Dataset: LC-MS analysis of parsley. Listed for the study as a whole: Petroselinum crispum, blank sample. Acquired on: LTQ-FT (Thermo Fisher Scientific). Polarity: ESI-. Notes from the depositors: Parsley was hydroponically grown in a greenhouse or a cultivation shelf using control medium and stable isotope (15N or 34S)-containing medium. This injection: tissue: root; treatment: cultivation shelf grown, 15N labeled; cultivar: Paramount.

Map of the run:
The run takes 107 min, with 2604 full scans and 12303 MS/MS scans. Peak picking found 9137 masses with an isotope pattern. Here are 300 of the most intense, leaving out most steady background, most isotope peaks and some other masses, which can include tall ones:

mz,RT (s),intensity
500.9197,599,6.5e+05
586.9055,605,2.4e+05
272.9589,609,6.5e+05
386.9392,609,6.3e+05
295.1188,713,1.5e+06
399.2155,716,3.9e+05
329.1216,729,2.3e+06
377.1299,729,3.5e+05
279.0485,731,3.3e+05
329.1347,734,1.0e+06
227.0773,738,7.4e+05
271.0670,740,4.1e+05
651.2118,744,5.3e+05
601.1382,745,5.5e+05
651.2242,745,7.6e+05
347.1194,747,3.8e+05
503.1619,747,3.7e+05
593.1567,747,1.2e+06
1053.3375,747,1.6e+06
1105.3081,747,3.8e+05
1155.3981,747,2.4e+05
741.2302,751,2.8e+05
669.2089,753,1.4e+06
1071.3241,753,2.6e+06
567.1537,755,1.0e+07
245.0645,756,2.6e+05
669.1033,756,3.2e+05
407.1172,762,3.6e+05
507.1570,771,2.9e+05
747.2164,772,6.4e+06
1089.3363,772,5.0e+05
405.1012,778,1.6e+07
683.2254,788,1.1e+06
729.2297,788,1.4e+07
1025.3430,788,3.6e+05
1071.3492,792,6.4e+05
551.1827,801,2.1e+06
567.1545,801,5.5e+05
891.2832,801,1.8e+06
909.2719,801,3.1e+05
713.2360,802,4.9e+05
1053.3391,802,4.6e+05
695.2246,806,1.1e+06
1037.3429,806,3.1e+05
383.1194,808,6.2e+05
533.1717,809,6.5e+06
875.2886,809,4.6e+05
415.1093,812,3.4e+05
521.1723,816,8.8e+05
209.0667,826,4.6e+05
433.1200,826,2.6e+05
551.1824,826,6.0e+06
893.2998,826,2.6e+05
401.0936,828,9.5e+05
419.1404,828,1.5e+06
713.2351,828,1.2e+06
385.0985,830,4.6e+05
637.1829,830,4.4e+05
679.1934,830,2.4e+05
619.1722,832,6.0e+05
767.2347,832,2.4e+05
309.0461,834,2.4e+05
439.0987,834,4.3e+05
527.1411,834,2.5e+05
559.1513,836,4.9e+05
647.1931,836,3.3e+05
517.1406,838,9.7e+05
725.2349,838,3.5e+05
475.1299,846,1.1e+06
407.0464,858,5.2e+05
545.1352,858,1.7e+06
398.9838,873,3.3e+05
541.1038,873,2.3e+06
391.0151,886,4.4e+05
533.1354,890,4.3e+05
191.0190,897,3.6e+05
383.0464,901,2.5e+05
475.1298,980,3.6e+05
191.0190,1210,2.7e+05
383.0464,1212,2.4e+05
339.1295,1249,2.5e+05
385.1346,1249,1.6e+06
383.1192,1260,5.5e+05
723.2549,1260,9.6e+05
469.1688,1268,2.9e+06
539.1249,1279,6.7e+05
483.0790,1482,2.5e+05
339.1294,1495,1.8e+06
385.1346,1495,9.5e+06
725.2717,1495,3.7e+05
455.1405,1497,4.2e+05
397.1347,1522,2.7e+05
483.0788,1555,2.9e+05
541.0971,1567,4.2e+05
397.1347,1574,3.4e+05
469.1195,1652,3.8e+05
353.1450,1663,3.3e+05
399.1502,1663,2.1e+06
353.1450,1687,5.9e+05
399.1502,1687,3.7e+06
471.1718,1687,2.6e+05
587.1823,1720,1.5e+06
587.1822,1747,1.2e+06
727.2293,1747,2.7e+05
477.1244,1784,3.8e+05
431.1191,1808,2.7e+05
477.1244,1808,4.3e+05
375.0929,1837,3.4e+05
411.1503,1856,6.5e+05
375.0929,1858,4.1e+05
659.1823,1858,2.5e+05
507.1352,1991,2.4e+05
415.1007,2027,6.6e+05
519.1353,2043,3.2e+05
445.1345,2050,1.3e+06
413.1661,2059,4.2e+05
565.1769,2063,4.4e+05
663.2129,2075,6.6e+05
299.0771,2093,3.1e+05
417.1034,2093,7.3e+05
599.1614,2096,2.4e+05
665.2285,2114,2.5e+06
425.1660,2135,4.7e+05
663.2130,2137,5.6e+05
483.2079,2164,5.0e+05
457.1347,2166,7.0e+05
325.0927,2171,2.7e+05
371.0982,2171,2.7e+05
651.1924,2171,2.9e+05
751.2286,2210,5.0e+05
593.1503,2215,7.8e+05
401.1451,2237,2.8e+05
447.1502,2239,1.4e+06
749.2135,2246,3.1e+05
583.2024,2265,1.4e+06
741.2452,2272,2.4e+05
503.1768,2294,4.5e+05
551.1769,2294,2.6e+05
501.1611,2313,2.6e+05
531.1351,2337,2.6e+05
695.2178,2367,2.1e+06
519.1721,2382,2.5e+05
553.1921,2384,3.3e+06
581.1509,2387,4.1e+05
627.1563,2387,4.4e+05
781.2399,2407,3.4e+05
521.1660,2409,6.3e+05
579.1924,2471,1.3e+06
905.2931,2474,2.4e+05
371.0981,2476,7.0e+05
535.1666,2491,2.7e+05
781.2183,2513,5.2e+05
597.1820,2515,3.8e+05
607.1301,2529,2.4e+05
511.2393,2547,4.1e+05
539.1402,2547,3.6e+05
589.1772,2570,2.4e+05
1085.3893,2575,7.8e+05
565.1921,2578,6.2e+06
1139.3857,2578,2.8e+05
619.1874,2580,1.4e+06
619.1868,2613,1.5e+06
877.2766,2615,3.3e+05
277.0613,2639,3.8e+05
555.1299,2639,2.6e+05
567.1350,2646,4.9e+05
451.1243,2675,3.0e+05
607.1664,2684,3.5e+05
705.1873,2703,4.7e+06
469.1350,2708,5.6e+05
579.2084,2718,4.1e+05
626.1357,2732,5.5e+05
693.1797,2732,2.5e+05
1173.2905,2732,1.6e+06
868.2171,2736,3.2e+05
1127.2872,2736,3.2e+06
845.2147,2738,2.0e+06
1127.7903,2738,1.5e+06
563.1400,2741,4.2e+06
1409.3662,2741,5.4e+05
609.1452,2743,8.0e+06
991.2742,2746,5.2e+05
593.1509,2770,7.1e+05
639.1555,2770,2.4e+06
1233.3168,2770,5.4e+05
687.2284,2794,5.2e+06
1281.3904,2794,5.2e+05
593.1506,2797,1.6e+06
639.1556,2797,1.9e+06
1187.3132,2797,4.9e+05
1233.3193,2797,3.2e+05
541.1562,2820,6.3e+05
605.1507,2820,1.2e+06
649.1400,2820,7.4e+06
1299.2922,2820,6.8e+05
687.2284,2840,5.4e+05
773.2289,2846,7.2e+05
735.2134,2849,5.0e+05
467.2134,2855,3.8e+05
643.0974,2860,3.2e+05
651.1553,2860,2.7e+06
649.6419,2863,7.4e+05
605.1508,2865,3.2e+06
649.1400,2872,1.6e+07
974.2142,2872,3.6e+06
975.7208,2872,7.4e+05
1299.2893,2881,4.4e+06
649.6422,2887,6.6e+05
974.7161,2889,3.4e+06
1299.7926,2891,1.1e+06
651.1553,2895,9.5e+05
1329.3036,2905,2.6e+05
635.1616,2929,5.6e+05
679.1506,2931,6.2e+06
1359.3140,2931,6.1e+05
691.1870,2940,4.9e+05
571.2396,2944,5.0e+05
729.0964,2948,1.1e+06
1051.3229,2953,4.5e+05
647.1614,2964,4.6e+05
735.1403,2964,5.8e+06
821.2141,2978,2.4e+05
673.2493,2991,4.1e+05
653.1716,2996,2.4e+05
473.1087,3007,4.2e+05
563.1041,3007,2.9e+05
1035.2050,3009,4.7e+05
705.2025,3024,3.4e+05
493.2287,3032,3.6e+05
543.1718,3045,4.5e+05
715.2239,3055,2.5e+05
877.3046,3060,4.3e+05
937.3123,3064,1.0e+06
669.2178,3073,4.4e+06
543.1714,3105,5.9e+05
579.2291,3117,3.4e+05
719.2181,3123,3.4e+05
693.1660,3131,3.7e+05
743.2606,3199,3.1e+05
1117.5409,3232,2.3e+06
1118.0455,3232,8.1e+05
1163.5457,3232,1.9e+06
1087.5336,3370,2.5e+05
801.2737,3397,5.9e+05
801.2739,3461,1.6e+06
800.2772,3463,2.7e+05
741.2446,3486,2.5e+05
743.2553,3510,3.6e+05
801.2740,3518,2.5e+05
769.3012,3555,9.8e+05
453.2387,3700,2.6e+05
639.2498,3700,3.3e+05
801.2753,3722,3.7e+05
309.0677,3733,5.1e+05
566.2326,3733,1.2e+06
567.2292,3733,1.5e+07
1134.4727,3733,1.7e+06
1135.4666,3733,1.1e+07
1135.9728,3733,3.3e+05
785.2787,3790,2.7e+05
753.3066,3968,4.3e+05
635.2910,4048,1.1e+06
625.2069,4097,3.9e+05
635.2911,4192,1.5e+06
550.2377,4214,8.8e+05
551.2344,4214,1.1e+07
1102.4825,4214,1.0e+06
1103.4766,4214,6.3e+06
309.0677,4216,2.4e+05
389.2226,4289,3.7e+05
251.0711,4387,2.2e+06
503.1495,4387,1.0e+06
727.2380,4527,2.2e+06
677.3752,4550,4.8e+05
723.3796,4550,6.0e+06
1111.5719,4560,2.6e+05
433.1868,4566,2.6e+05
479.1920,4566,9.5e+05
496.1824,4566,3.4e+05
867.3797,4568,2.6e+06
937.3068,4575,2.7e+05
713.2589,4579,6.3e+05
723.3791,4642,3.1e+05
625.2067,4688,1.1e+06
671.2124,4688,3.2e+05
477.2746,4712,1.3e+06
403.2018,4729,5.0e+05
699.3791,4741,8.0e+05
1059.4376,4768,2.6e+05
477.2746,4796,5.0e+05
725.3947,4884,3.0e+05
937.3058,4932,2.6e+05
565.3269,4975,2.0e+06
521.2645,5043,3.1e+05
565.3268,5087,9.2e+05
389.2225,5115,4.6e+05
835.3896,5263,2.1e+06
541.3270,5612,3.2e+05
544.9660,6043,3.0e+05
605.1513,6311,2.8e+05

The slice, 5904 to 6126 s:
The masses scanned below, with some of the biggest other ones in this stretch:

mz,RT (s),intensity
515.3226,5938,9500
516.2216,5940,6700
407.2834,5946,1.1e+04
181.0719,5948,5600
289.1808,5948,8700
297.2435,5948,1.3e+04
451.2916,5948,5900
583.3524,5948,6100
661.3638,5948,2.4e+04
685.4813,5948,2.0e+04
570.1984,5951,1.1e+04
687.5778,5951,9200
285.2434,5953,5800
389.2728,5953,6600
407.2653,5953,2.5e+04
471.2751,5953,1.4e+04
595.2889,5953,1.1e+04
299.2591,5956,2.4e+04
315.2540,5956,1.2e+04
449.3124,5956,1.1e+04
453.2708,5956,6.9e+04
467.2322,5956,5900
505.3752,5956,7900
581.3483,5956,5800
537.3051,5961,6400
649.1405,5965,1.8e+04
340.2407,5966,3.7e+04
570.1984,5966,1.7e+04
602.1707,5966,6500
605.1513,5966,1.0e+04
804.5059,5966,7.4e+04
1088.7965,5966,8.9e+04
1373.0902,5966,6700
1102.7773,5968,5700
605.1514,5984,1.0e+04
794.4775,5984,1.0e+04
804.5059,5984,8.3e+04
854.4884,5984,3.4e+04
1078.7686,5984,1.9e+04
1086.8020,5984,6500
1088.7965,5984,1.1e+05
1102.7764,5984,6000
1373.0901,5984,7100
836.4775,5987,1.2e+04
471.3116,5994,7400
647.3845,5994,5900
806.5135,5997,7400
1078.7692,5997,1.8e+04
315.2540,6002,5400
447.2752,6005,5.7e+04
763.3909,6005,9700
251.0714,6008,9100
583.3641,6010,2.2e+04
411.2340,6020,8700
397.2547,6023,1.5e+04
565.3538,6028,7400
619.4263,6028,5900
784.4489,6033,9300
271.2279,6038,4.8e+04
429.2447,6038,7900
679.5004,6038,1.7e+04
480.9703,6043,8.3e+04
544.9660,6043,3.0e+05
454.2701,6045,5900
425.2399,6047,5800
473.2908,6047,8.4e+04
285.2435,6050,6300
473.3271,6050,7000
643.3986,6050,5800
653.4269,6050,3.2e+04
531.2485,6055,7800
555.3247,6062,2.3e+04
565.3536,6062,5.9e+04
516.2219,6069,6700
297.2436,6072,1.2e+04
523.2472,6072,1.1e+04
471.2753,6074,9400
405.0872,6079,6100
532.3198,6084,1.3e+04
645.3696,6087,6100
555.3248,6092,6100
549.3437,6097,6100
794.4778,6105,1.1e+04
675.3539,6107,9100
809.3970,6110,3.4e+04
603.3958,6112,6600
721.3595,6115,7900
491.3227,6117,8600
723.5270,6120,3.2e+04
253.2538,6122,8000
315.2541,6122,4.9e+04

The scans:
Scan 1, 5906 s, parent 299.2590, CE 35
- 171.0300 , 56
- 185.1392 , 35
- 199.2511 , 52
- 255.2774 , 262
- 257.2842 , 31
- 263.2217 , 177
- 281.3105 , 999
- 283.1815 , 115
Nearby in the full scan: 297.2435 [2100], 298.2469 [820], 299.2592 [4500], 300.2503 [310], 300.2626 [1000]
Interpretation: Tentative composition C18H35O3-. Some main peaks are unassigned, so the spectrum may be mixed.

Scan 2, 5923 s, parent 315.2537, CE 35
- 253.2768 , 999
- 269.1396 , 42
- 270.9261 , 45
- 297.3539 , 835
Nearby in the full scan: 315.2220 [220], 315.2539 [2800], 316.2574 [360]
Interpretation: Tentative composition C18H35O4-. Some main peaks are unassigned, so the spectrum may be mixed.

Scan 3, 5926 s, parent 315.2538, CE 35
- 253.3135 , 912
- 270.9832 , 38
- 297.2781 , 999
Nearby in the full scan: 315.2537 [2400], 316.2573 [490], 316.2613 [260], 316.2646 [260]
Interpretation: Tentative composition C18H35O4-. Some main peaks are unassigned, so the spectrum may be mixed.

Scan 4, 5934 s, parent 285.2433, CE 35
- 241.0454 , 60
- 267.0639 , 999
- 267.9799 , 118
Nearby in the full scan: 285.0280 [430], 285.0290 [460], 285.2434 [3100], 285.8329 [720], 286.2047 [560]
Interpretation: Tentative composition C17H33O3-. Some main peaks are unassigned, so the spectrum may be mixed.

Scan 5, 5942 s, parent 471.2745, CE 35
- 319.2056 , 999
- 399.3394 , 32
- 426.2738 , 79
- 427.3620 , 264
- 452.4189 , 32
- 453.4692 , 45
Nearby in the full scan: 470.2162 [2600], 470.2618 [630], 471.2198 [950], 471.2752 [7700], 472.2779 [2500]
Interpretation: Tentative formulas, best first: C21H44O9P-, score 0.14.

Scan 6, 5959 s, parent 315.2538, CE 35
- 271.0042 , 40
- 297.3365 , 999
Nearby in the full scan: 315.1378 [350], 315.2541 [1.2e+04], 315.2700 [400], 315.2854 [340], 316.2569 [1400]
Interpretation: Tentative composition C18H35O4-. Some main peaks are unassigned, so the spectrum may be mixed.

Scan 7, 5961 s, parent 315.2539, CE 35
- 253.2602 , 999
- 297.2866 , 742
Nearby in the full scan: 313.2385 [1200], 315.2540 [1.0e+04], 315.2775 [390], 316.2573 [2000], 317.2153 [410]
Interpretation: Tentative composition C18H35O4-. Some main peaks are unassigned, so the spectrum may be mixed.

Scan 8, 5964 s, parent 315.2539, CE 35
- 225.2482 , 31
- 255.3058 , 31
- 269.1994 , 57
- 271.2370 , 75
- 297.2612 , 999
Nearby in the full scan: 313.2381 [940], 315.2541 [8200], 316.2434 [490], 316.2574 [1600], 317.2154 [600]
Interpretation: Tentative composition C18H35O4-. Some main peaks are unassigned, so the spectrum may be mixed.

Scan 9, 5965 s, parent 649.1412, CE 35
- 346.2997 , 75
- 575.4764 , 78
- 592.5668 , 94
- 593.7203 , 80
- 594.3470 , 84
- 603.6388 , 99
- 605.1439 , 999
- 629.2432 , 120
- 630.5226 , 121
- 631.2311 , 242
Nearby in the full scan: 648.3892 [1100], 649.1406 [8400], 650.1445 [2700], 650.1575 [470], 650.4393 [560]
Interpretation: Tentative composition C29H29O17-.

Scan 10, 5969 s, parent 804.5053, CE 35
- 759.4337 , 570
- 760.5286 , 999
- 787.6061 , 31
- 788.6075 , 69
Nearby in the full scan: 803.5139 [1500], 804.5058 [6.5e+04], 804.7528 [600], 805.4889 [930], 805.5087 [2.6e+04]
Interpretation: Tentative composition C41H75NO12P-. This ion alone may not settle the call.

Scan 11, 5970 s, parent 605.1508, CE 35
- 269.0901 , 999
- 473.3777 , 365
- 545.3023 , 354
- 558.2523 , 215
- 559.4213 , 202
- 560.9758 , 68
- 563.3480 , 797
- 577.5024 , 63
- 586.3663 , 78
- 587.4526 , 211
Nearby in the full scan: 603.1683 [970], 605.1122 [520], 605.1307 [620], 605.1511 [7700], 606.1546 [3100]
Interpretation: Tentative composition C28H29O15-. This scan alone may not settle the call. Some main peaks are unassigned, so the spectrum may be mixed.

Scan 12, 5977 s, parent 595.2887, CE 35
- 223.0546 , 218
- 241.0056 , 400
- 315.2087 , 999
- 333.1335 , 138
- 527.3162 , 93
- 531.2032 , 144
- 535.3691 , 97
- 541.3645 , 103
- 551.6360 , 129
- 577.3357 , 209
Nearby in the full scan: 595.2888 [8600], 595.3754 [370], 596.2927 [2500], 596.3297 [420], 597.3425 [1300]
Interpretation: Tentative composition C27H48O12P-.
Annotated peaks:
333.1335 = C11H26O9P-
315.2087 = C17H32O3P-

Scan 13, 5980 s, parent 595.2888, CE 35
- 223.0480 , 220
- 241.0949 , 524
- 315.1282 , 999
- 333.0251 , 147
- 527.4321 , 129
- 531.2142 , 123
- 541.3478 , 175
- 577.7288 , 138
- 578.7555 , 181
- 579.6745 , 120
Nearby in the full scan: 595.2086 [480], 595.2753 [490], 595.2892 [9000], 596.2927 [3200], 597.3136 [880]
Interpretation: Tentative composition C27H48O12P-. This scan alone may not settle the call.

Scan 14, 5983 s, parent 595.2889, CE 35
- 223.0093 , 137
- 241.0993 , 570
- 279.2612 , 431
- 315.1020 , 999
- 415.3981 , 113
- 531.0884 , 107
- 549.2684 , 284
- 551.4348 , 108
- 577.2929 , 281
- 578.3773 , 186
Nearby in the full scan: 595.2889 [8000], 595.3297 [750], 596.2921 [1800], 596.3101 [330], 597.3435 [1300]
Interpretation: Tentative composition C27H48O12P-. This scan alone may not settle the call.
Annotated peaks:
315.1020 = C21H15O3-
241.0993 = C12H18O3P-
223.0093 = C6H7O9-

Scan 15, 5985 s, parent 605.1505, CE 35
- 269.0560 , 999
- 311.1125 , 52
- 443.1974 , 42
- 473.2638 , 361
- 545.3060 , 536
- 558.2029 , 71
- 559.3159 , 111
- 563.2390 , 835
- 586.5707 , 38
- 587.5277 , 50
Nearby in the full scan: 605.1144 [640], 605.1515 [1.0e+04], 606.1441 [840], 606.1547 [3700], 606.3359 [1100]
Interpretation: Tentative composition C28H29O15-. This scan alone may not settle the call. Some main peaks are unassigned, so the spectrum may be mixed.

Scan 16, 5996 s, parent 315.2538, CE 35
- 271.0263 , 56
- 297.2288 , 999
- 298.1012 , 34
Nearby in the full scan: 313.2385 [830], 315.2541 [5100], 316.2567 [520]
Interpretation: Tentative composition C18H35O4-. Some main peaks are unassigned, so the spectrum may be mixed.

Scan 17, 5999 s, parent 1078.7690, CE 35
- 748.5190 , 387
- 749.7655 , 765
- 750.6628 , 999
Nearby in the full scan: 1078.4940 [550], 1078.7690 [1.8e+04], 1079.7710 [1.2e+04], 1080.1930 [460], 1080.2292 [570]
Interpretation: A weak lead: PS 53:5, C59H106NO10P, [M+CH3COO]-.
Annotated peaks:
750.6628 = C46H88NO6-

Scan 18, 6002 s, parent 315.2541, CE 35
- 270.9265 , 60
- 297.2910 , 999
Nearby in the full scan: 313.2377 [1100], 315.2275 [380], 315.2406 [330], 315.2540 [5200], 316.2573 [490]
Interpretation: Tentative composition C18H35O4-. Some main peaks are unassigned, so the spectrum may be mixed.

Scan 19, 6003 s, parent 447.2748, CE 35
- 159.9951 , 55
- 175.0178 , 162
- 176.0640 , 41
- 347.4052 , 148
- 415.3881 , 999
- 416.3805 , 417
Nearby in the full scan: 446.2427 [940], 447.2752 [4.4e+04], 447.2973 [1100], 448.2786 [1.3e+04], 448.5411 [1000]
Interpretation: Tentative composition C26H39O6-. Some main peaks are unassigned, so the spectrum may be mixed.

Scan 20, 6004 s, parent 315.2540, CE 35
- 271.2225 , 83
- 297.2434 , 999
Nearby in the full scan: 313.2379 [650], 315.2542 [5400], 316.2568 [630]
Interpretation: Tentative composition C18H35O4-. This scan alone may not settle the call.
Structure candidates for C18H36O4 [M-H]-, most likely first:
10% 9,10-Dihydroxystearic acid, CCCCCCCCC(O)C(O)CCCCCCCC(=O)O
90% none of these
Annotated peaks:
297.2434 = C18H33O3- loss of H2O

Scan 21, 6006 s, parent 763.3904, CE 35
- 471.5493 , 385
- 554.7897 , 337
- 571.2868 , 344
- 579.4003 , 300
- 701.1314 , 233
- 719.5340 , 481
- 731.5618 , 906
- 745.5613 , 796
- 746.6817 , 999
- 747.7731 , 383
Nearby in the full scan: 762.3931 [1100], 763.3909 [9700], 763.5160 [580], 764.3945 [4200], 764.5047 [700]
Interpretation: Tentative composition C40H59O14-. Some main peaks are unassigned, so the spectrum may be mixed.

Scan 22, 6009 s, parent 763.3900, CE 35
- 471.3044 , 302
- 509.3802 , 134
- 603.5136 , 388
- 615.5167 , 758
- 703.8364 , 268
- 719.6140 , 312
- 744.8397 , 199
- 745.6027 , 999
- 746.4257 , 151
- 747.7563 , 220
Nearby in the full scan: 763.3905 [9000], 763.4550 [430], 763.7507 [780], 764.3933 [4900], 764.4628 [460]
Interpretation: Tentative composition C40H59O14-. Some main peaks are unassigned, so the spectrum may be mixed.

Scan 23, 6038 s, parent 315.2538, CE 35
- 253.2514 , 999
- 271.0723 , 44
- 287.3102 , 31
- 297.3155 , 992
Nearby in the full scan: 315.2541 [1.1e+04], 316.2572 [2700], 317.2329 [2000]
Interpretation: Tentative composition C18H35O4-.

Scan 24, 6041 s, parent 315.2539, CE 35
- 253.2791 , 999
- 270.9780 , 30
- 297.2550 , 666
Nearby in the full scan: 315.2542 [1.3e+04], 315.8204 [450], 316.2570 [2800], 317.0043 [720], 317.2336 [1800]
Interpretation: Tentative composition C18H35O4-. Some main peaks are unassigned, so the spectrum may be mixed.

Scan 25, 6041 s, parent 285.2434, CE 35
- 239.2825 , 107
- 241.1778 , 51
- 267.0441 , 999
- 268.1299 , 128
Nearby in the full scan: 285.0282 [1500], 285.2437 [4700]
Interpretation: Tentative composition C17H33O3-. Some main peaks are unassigned, so the spectrum may be mixed.

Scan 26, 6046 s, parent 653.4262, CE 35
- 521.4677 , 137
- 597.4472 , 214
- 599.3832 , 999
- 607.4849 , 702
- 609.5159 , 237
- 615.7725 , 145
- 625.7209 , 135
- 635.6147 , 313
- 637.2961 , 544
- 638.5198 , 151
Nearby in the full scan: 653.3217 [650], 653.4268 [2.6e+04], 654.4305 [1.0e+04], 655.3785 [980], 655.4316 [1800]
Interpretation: Tentative composition C36H61O10-. Some main peaks are unassigned, so the spectrum may be mixed.

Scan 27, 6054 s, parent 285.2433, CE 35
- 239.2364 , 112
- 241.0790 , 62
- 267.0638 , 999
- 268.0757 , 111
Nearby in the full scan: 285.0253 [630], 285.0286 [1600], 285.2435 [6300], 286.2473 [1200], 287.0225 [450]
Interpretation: Tentative composition C17H33O3-. Some main peaks are unassigned, so the spectrum may be mixed.

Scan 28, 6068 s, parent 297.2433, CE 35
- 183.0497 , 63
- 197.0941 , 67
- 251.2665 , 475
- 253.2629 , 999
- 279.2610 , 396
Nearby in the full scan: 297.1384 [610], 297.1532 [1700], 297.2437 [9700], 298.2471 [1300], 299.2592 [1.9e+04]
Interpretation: Tentative composition C18H33O3-. Some main peaks are unassigned, so the spectrum may be mixed.

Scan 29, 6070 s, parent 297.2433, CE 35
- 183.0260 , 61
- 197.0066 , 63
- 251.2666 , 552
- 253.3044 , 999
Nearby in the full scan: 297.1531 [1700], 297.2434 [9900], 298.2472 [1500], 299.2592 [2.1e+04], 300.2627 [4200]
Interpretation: Tentative composition C18H33O3-. Some main peaks are unassigned, so the spectrum may be mixed.

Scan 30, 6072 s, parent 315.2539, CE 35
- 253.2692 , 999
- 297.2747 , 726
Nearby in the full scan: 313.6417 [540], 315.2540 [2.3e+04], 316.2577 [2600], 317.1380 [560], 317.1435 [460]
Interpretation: Tentative composition C18H35O4-. Some main peaks are unassigned, so the spectrum may be mixed.

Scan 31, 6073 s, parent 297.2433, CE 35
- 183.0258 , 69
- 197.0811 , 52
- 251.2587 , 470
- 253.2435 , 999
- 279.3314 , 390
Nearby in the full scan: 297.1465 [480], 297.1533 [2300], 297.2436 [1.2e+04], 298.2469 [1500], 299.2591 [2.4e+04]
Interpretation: Tentative composition C18H33O3-. Some main peaks are unassigned, so the spectrum may be mixed.

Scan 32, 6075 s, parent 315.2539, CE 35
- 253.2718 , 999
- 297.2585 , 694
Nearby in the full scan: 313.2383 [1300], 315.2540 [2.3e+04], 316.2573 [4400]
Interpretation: Tentative composition C18H35O4-. Some main peaks are unassigned, so the spectrum may be mixed.

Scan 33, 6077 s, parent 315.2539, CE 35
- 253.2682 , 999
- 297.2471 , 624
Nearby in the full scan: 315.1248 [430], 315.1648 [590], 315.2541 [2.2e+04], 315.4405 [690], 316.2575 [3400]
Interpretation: Tentative composition C18H35O4-. Some main peaks are unassigned, so the spectrum may be mixed.

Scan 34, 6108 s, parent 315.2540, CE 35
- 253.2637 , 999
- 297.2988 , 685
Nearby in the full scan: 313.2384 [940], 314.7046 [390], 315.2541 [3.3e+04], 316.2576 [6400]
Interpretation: Tentative composition C18H35O4-. Some main peaks are unassigned, so the spectrum may be mixed.

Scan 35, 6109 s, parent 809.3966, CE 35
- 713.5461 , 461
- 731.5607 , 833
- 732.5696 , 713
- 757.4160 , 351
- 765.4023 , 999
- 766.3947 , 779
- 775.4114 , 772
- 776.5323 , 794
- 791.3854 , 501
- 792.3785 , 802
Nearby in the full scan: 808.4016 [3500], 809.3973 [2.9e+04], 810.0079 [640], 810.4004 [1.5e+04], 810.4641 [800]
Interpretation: Mass differences fit H2O to 791.3854, H2S to 775.4114.

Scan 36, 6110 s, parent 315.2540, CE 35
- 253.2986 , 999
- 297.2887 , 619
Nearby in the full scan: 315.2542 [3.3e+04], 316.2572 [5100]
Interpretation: Tentative composition C18H35O4-. Some main peaks are unassigned, so the spectrum may be mixed.

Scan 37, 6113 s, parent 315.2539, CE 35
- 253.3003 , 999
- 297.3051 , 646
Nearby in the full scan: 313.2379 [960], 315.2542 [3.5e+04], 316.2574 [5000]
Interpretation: Tentative composition C18H35O4-. Some main peaks are unassigned, so the spectrum may be mixed.

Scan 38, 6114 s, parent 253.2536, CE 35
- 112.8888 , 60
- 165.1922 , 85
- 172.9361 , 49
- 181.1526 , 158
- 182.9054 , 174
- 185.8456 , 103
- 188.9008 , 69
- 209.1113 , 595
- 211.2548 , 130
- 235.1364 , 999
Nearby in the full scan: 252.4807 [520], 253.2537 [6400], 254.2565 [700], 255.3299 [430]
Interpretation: Tentative composition C17H33O-. This ion alone may not settle the call. Some main peaks are unassigned, so the spectrum may be mixed.

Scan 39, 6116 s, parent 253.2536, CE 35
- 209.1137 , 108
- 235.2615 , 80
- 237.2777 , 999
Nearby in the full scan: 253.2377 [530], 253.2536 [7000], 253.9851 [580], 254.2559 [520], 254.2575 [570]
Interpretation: Tentative composition C17H33O-. This ion alone may not settle the call. Some main peaks are unassigned, so the spectrum may be mixed.

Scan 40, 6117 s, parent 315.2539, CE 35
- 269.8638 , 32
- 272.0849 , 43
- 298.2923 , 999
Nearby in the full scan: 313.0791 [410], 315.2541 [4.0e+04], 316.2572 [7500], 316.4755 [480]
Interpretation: Tentative composition C18H35O4-. Some main peaks are unassigned, so the spectrum may be mixed.

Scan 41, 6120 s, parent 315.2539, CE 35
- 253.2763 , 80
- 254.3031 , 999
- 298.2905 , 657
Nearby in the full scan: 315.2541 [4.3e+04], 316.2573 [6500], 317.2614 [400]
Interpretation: Tentative composition C18H35O4-. Some main peaks are unassigned, so the spectrum may be mixed.

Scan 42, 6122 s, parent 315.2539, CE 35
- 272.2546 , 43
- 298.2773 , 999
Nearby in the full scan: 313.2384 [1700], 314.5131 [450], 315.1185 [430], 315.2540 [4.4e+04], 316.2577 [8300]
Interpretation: Tentative composition C18H35O4-. Some main peaks are unassigned, so the spectrum may be mixed.

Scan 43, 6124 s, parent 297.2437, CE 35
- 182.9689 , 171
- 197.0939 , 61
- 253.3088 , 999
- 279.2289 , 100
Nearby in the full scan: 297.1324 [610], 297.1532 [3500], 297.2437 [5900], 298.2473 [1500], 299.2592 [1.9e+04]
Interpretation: Tentative composition C18H33O3-. Some main peaks are unassigned, so the spectrum may be mixed.

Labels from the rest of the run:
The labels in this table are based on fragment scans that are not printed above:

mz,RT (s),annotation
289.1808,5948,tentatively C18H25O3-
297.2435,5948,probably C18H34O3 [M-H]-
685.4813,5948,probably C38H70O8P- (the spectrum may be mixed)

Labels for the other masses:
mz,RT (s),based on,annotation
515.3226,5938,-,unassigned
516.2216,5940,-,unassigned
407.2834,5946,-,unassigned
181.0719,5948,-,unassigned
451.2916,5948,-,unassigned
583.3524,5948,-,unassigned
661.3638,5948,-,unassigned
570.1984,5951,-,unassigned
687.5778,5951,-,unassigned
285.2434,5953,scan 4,tentatively C17H33O3- (the spectrum may be mixed)
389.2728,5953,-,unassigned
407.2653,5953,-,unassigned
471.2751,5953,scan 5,unassigned
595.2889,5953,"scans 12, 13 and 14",tentatively C27H48O12P-
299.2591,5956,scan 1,tentatively C18H35O3- (the spectrum may be mixed)
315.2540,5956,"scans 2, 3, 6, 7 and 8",tentatively C18H35O4- (the spectrum may be mixed)
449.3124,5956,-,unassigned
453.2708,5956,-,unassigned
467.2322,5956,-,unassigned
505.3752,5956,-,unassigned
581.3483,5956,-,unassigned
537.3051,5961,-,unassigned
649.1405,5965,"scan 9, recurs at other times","tentatively C29H29O17- (perhaps background, or a peak's tail)"
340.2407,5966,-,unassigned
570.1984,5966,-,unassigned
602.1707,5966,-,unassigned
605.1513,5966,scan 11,tentatively C28H29O15- (the spectrum may be mixed)
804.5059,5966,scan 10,tentatively C41H75NO12P-
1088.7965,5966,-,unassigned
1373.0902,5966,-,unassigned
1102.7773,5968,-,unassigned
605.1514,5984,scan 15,tentatively C28H29O15- (the spectrum may be mixed)
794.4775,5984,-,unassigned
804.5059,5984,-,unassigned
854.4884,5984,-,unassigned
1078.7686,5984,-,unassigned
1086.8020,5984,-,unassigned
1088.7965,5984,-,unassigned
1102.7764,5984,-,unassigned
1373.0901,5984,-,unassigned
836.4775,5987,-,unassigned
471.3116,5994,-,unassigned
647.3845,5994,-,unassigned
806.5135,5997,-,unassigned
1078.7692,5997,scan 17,"tentatively PS 53:5, C59H106NO10P [M+CH3COO]-"
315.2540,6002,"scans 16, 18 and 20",tentatively C18H35O4- (the spectrum may be mixed)
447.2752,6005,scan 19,tentatively C26H39O6- (the spectrum may be mixed)
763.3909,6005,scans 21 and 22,tentatively C40H59O14- (the spectrum may be mixed)
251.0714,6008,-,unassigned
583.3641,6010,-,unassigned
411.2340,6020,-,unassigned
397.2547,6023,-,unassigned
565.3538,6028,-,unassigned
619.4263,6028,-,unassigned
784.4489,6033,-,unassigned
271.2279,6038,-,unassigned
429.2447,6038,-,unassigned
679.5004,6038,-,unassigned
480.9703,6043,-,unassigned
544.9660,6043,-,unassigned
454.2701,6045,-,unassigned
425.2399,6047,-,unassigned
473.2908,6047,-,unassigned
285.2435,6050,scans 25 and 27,tentatively C17H33O3- (the spectrum may be mixed)
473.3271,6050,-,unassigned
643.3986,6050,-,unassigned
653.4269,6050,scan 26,tentatively C36H61O10- (the spectrum may be mixed)
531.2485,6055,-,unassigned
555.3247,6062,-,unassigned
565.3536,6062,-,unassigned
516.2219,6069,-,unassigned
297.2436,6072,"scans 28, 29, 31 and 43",tentatively C18H33O3- (the spectrum may be mixed)
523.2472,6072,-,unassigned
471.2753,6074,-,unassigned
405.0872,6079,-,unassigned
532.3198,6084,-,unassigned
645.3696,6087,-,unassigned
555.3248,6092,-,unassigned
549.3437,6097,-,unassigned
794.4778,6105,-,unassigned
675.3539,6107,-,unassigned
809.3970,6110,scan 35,unassigned
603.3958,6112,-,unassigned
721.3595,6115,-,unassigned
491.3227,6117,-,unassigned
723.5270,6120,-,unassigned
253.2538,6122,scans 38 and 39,tentatively C17H33O- (the spectrum may be mixed)
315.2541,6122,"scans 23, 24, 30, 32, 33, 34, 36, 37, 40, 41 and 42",tentatively C18H35O4-